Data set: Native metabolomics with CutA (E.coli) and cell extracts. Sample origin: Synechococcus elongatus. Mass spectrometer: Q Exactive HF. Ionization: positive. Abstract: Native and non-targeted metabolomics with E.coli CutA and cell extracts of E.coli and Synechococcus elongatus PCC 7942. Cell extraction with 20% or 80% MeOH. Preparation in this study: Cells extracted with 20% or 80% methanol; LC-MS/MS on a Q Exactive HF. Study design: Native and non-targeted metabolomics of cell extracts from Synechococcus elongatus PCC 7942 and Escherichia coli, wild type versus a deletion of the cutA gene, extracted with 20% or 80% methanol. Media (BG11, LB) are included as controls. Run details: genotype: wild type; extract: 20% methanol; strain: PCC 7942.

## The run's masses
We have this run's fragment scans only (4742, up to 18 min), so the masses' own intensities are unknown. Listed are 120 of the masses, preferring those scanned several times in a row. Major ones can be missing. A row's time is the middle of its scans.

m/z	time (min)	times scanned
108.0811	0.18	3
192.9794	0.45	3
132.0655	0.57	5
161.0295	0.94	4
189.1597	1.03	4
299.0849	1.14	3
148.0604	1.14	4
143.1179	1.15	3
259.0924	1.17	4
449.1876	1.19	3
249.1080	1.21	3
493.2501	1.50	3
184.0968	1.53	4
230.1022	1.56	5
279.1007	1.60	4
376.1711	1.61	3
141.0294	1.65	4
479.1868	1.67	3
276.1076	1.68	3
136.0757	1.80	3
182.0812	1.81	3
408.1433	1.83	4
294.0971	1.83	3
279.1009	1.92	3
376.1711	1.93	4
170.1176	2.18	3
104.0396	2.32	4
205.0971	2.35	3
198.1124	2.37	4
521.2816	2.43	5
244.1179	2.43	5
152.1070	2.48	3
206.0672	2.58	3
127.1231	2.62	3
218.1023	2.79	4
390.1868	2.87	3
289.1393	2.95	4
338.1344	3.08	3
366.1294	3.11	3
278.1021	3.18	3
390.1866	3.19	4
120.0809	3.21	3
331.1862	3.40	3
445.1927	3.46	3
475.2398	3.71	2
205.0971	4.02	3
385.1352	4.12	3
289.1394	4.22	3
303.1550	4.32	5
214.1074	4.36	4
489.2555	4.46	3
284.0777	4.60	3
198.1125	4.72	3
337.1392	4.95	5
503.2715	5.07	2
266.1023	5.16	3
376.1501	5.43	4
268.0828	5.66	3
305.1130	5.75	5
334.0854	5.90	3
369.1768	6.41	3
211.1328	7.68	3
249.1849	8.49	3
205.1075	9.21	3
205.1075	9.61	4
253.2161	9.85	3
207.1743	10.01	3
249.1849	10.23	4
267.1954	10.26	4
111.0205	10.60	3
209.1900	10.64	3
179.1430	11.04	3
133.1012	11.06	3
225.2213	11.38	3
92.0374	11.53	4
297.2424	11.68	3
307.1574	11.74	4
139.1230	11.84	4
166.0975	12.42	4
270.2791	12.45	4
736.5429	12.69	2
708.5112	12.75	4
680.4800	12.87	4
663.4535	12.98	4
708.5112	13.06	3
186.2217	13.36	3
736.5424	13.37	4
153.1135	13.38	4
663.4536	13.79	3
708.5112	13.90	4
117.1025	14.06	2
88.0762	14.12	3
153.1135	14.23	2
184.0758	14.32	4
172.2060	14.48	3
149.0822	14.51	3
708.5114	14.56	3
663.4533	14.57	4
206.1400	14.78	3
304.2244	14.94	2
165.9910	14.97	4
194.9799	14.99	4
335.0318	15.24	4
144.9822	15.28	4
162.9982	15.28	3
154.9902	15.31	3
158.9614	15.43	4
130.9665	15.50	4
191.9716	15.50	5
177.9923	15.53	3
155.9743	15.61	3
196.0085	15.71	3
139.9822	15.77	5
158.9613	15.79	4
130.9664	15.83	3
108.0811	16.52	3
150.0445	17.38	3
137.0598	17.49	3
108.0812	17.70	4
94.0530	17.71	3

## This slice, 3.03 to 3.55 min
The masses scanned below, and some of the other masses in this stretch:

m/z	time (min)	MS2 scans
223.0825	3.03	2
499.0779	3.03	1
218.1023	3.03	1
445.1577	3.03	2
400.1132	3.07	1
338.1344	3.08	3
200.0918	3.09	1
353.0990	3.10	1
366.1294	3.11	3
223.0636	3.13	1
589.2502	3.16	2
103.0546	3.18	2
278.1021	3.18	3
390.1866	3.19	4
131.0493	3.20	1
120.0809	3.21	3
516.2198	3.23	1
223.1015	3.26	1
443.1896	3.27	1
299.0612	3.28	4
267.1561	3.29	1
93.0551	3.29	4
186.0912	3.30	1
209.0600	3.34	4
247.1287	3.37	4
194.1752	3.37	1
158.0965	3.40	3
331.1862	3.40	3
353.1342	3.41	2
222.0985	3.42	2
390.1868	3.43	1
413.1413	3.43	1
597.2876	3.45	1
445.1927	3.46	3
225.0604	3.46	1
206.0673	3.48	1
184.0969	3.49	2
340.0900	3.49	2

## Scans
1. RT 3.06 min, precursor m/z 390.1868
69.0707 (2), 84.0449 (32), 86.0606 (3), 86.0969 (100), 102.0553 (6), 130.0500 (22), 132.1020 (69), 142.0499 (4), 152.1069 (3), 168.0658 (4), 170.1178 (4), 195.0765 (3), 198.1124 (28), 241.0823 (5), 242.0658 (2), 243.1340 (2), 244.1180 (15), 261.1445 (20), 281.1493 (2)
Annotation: C16H28N3O8+; most likely C16H27N3O8 as [M+H]+. No structure assigned. (p = 1.00). Class: Carboxylic acids and derivatives.
Peak formulas, by exact mass:
  m/z 261.1445 C11H21N2O5+
  m/z 244.1180 C11H18NO5+
  m/z 241.0823 C10H13N2O5+
  m/z 198.1124 C10H16NO3+
  m/z 170.1178 C9H16NO2+
  m/z 168.0658 C8H10NO3+
  m/z 132.1020 C6H14NO2+
  m/z 130.0500 C5H8NO3+
  m/z 102.0553 C4H8NO2+
  m/z 86.0969 C5H12N+
  m/z 84.0449 C4H6NO+
Candidates for C16H27N3O8 [M+H]+, with the chance of each:
  CC(C)CC(NC(=O)CCC(NC(=O)CCC(N)C(=O)O)C(=O)O)C(=O)O (in silico) (19%)
  none of these (81%)

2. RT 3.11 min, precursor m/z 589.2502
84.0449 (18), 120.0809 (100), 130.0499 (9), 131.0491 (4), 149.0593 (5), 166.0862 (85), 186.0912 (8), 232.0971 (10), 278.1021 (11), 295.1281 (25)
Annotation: Composition C28H37N4O10+; not identified further. (p = 1.00). Class: Carboxylic acids and derivatives.
Peak formulas, by exact mass:
  m/z 278.1021 C14H16NO5+
  m/z 232.0971 C13H14NO3+
  m/z 186.0912 C12H12NO+
  m/z 166.0862 C9H12NO2+
  m/z 149.0593 C9H9O2+
  m/z 131.0491 C9H7O+
  m/z 130.0499 C5H8NO3+
  m/z 120.0809 C8H10N+
  m/z 84.0449 C4H6NO+

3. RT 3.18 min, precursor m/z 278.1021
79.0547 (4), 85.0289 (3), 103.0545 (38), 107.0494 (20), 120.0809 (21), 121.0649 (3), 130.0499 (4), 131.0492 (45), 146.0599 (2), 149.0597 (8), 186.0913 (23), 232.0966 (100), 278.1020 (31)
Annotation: C14H16NO5+; most likely C14H15NO5 as [M+H]+. No structure assigned. (p = 0.86). Class: Carboxylic acids and derivatives.
Peak formulas, by exact mass:
  m/z 278.1020 C14H16NO5+ (precursor)
  m/z 232.0966 C13H14NO3+ loss of CH2O2
  m/z 186.0913 C12H12NO+ loss of C2H4O4
  m/z 149.0597 C9H9O2+
  m/z 131.0492 C9H7O+
  m/z 130.0499 C5H8NO3+
  m/z 120.0809 C8H10N+
  m/z 107.0494 C7H7O+
  m/z 103.0545 C8H7+
Candidates, with the chance of each:
  O=C(O)C1CCC(=O)N1C(Cc1ccccc1)C(=O)O as [M+H]+ (in silico) (17%)
  2-[[(1R)-1-carboxy-2-phenylethyl]amino]pentanedioic acid, O=C(O)CCC(NC(Cc1ccccc1)C(=O)O)C(=O)O as [M+H-H2O]+ (7%)
  O=C(O)C1CC(=O)N(C(Cc2ccccc2)C(=O)O)C1 as [M+H]+ (5%)
  CC(=CC(=O)O)C(=O)NC(Cc1ccccc1)C(=O)O as [M+H]+ (4%)
  none of these (67%)

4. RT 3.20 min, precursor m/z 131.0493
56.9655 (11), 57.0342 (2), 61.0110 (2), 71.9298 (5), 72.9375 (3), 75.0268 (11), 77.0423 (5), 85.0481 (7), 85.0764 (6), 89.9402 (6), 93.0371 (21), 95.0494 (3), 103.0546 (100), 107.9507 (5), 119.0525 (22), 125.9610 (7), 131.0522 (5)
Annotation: Ion formula probably C9H7O+. May be an in-source fragment. (p = 0.88).
Peak formulas, by exact mass:
  m/z 103.0546 C8H7+ loss of CO

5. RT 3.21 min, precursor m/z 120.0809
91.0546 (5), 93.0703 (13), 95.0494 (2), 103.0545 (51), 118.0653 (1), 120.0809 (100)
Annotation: Composition C8H10N+; not identified further. May be an in-source fragment. (p = 1.00).
Peak formulas, by exact mass:
  m/z 120.0809 C8H10N+ (precursor)
  m/z 103.0545 C8H7+ loss of NH3
  m/z 93.0703 C7H9+ loss of HCN
  m/z 91.0546 C7H7+ loss of CH3N

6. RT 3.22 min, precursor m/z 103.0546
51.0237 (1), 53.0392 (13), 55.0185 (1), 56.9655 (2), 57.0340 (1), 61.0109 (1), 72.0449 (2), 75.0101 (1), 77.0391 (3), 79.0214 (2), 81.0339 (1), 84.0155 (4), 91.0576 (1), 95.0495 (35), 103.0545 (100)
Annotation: Ion formula probably C8H7+. The call may need more than this one scan.

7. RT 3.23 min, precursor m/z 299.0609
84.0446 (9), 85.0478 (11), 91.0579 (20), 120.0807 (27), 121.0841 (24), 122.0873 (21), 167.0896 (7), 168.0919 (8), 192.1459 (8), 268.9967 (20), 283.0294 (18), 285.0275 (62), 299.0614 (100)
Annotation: Fragments with one fitting formula: 84.0446 C4H6NO+. Commonly read as 84.0446 (glutamate or glutamine fragment), though other structures fit. Formula: undetermined. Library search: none.

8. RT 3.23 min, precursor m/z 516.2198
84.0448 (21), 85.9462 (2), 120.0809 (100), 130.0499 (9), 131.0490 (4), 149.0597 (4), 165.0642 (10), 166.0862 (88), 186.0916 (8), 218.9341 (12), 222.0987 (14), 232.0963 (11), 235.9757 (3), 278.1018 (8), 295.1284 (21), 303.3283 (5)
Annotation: Fragments with one fitting formula: 130.0499 C5H8NO3+, 120.0809 C8H10N+, 84.0448 C4H6NO+. Commonly read as 120.0809 (phenylalanine immonium), 84.0448 (glutamate or glutamine fragment), though other structures fit. Formula: undetermined. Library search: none.

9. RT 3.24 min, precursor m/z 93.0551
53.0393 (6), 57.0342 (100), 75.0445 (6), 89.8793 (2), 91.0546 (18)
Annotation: Precursor loses 2 H2O to 57.0342. Fragments with one fitting formula: 75.0445 C3H7O2+. Formula: undetermined. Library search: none.

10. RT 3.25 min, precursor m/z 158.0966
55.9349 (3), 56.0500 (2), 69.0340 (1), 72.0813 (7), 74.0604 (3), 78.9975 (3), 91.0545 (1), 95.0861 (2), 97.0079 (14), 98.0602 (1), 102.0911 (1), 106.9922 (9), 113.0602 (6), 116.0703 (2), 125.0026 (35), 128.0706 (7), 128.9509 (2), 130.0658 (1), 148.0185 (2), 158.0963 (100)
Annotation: Composition C11H12N+; not identified further. May be an in-source fragment.

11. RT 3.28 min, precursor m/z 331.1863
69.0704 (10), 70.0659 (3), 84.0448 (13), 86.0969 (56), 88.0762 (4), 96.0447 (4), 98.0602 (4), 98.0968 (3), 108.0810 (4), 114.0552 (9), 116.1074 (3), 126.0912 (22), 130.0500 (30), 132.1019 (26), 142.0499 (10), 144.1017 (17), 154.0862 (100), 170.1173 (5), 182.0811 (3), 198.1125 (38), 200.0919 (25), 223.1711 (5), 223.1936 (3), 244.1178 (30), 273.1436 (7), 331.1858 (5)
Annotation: C15H27N2O6+; most likely C15H26N2O6 as [M+H]+. No structure assigned. (p = 0.97). Class: Carboxylic acids and derivatives.
Peak formulas, by exact mass:
  m/z 331.1858 C15H27N2O6+ (precursor)
  m/z 244.1178 C11H18NO5+ loss of C4H9NO
  m/z 200.0919 C9H14NO4+
  m/z 198.1125 C10H16NO3+
  m/z 170.1173 C9H16NO2+
  m/z 154.0862 C8H12NO2+
  m/z 144.1017 C7H14NO2+
  m/z 142.0499 C6H8NO3+
  m/z 132.1019 C6H14NO2+
  m/z 130.0500 C5H8NO3+
  m/z 126.0912 C7H12NO+
  m/z 114.0552 C5H8NO2+
  m/z 98.0602 C5H8NO+
  m/z 86.0969 C5H12N+
  m/z 84.0448 C4H6NO+
  m/z 69.0704 C5H9+

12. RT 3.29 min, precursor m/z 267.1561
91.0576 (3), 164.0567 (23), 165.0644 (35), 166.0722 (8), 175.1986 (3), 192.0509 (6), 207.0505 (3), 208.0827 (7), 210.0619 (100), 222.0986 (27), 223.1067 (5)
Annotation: Precursor loses C2H7N to 222.0986. Fragments with one fitting formula: 166.0722 C6H8N5O+, 164.0567 C6H6N5O+. Formula: undetermined. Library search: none.

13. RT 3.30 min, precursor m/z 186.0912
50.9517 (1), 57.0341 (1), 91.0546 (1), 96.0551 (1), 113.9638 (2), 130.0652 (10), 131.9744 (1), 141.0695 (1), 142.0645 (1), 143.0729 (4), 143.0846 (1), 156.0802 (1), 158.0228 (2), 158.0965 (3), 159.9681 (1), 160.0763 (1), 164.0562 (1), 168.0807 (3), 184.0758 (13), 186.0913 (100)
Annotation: Precursor loses H2O to 168.0807, CO to 158.0965, CH3NO to 141.0695. Candidate ion formulas, none certain: C12H12NO+ 0.97. The first would be C12H11NO as [M+H]+. Assuming C12H12NO+: peaks explained: 168.0807 C12H10N+, 160.0763 C10H10NO+, 158.0965 C11H12N+, 156.0802 C11H10N+, 142.0645 C10H8N+, 141.0695 C11H9+, 130.0652 C9H8N+, 91.0546 C7H7+, 57.0341 C3H5O+. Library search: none.

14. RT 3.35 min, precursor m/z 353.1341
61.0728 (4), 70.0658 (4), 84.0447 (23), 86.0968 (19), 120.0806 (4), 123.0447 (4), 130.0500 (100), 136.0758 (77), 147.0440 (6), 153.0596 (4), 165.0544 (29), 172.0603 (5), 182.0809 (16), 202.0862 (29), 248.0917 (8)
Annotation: C16H21N2O7+; most likely C16H20N2O7 as [M+H]+. No structure assigned. (p = 0.99). Class: Carboxylic acids and derivatives.
Peak formulas, by exact mass:
  m/z 248.0917 C13H14NO4+
  m/z 202.0862 C12H12NO2+
  m/z 182.0809 C9H12NO3+
  m/z 172.0603 C7H10NO4+
  m/z 165.0544 C9H9O3+
  m/z 147.0440 C9H7O2+
  m/z 136.0758 C8H10NO+
  m/z 130.0500 C5H8NO3+
  m/z 123.0447 C7H7O2+
  m/z 86.0968 C5H12N+
  m/z 84.0447 C4H6NO+
  m/z 70.0658 C4H8N+
Candidates for C16H20N2O7 [M+H]+, with the chance of each:
  CC(=O)NC(CCC(=O)NC(Cc1ccc(O)cc1)C(=O)O)C(=O)O (in silico) (21%)
  none of these (79%)

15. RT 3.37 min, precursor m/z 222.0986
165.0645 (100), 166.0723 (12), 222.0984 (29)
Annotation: C9H12N5O2+; most likely C9H11N5O2 as [M+H]+. No structure assigned. (p = 0.92). Class: Pteridines and derivatives.
Peak formulas, by exact mass:
  m/z 222.0984 C9H12N5O2+ (precursor)
  m/z 166.0723 C6H8N5O+ loss of C3H4O
  m/z 165.0645 C6H7N5O+•
Candidates, with the chance of each:
  Isosepiapterin, CCC(=O)C1=Nc2c([nH]c(N)nc2=O)NC1 as [M+H]+ (27%)
  Dihydrobiopterin, CC(O)C(O)C1=Nc2c([nH]c(N)nc2=O)NC1 as [M+H-H2O]+ (3%)
  none of these (70%)

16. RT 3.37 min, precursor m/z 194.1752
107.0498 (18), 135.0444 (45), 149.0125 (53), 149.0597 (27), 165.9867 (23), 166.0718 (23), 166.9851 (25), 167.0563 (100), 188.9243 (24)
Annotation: Formula: undetermined. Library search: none.

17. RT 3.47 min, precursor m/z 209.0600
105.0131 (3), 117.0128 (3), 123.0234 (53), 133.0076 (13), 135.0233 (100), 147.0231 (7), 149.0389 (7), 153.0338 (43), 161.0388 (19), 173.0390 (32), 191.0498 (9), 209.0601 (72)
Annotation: Precursor ion composition C14H9O2+; no structure assigned.

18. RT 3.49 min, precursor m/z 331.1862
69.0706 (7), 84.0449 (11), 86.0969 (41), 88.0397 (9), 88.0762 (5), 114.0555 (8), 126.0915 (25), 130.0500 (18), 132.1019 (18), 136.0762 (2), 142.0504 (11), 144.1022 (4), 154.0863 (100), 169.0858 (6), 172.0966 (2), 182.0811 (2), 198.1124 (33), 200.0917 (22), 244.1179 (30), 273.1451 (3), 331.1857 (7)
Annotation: C15H27N2O6+; most likely C15H26N2O6 as [M+H]+. No structure assigned. (p = 0.98). Class: Carboxylic acids and derivatives.
Peak formulas, by exact mass:
  m/z 331.1857 C15H27N2O6+ (precursor)
  m/z 244.1179 C11H18NO5+ loss of C4H9NO
  m/z 200.0917 C9H14NO4+
  m/z 198.1124 C10H16NO3+
  m/z 169.0858 C9H13O3+
  m/z 154.0863 C8H12NO2+
  m/z 144.1022 C7H14NO2+
  m/z 142.0504 C6H8NO3+
  m/z 132.1019 C6H14NO2+
  m/z 130.0500 C5H8NO3+
  m/z 126.0915 C7H12NO+
  m/z 114.0555 C5H8NO2+
  m/z 88.0762 C4H10NO+
  m/z 88.0397 C3H6NO2+
  m/z 86.0969 C5H12N+
  m/z 84.0449 C4H6NO+
  m/z 69.0706 C5H9+

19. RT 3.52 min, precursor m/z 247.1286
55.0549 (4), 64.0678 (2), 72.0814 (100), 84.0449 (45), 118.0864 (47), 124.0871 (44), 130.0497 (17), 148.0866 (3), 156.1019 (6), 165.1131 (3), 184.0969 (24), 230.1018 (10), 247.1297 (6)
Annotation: C10H19N2O5+; most likely C10H18N2O5 as [M+H]+. No structure assigned. (p = 0.99). Class: Carboxylic acids and derivatives.
Peak formulas, by exact mass:
  m/z 247.1297 C10H19N2O5+ (precursor)
  m/z 230.1018 C10H16NO5+ loss of NH3
  m/z 184.0969 C9H14NO3+ loss of CH5NO2
  m/z 156.1019 C8H14NO2+ loss of C2H5NO3
  m/z 130.0497 C5H8NO3+
  m/z 118.0864 C5H12NO2+
  m/z 84.0449 C4H6NO+
  m/z 72.0814 C4H10N+
  m/z 55.0549 C4H7+
Candidates for C10H18N2O5 [M+H]+, with the chance of each:
  gamma-glutamylvaline, CC(C)C(NC(=O)CCC(N)C(=O)O)C(=O)O (28%)
  2-amino-5-[[(1S)-1-carboxybutyl]amino]-5-oxopentanoic acid, CCCC(NC(=O)CCC(N)C(=O)O)C(=O)O (8%)
  H-glu-val-oh, CC(C)C(NC(=O)C(N)CCC(=O)O)C(=O)O (4%)
  none of these (60%)

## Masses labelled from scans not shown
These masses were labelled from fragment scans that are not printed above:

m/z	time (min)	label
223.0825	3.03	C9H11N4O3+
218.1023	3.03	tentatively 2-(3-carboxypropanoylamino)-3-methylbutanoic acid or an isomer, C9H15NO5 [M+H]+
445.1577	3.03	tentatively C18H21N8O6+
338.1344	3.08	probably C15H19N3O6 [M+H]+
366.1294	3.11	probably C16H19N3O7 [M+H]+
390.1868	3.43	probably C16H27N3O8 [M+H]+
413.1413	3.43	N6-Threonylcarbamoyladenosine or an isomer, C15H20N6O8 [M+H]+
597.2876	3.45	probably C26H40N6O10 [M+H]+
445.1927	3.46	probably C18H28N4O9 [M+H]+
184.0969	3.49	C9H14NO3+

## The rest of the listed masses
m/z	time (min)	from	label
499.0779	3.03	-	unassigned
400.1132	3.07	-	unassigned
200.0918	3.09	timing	probably [M+H-H2O]+ of the molecule that gives 218.1023 (C9H15NO5)
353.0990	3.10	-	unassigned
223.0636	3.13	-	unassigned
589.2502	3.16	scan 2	C28H37N4O10+
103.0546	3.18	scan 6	tentatively C8H7+
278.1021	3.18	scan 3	probably C14H15NO5 [M+H]+
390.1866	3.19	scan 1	probably C16H27N3O8 [M+H]+
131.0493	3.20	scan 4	tentatively C9H7O+
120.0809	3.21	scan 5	C8H10N+
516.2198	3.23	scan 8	unassigned
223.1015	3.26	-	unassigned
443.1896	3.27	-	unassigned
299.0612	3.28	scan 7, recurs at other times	unassigned (perhaps background, or a peak's tail)
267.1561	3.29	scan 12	unassigned
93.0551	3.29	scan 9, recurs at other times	unassigned (perhaps background, or a peak's tail)
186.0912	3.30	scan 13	unassigned
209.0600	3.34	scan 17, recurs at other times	C14H9O2+ (perhaps background, or a peak's tail)
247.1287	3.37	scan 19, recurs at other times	probably C10H18N2O5 [M+H]+ (perhaps background, or a peak's tail)
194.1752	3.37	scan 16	unassigned
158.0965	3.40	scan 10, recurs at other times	probably C11H12N+ (perhaps background, or a peak's tail)
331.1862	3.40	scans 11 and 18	probably C15H26N2O6 [M+H]+
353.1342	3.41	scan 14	probably C16H20N2O7 [M+H]+
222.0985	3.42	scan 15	probably C9H11N5O2 [M+H]+
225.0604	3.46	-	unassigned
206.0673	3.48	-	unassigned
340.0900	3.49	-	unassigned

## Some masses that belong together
- At 3.03 min, 2 masses probably come from one molecule, tentatively 2-(3-carboxypropanoylamino)-3-methylbutanoic acid or an isomer (C9H15NO5): 218.1023 [M+H]+ and 200.0918 [M+H-H2O]+.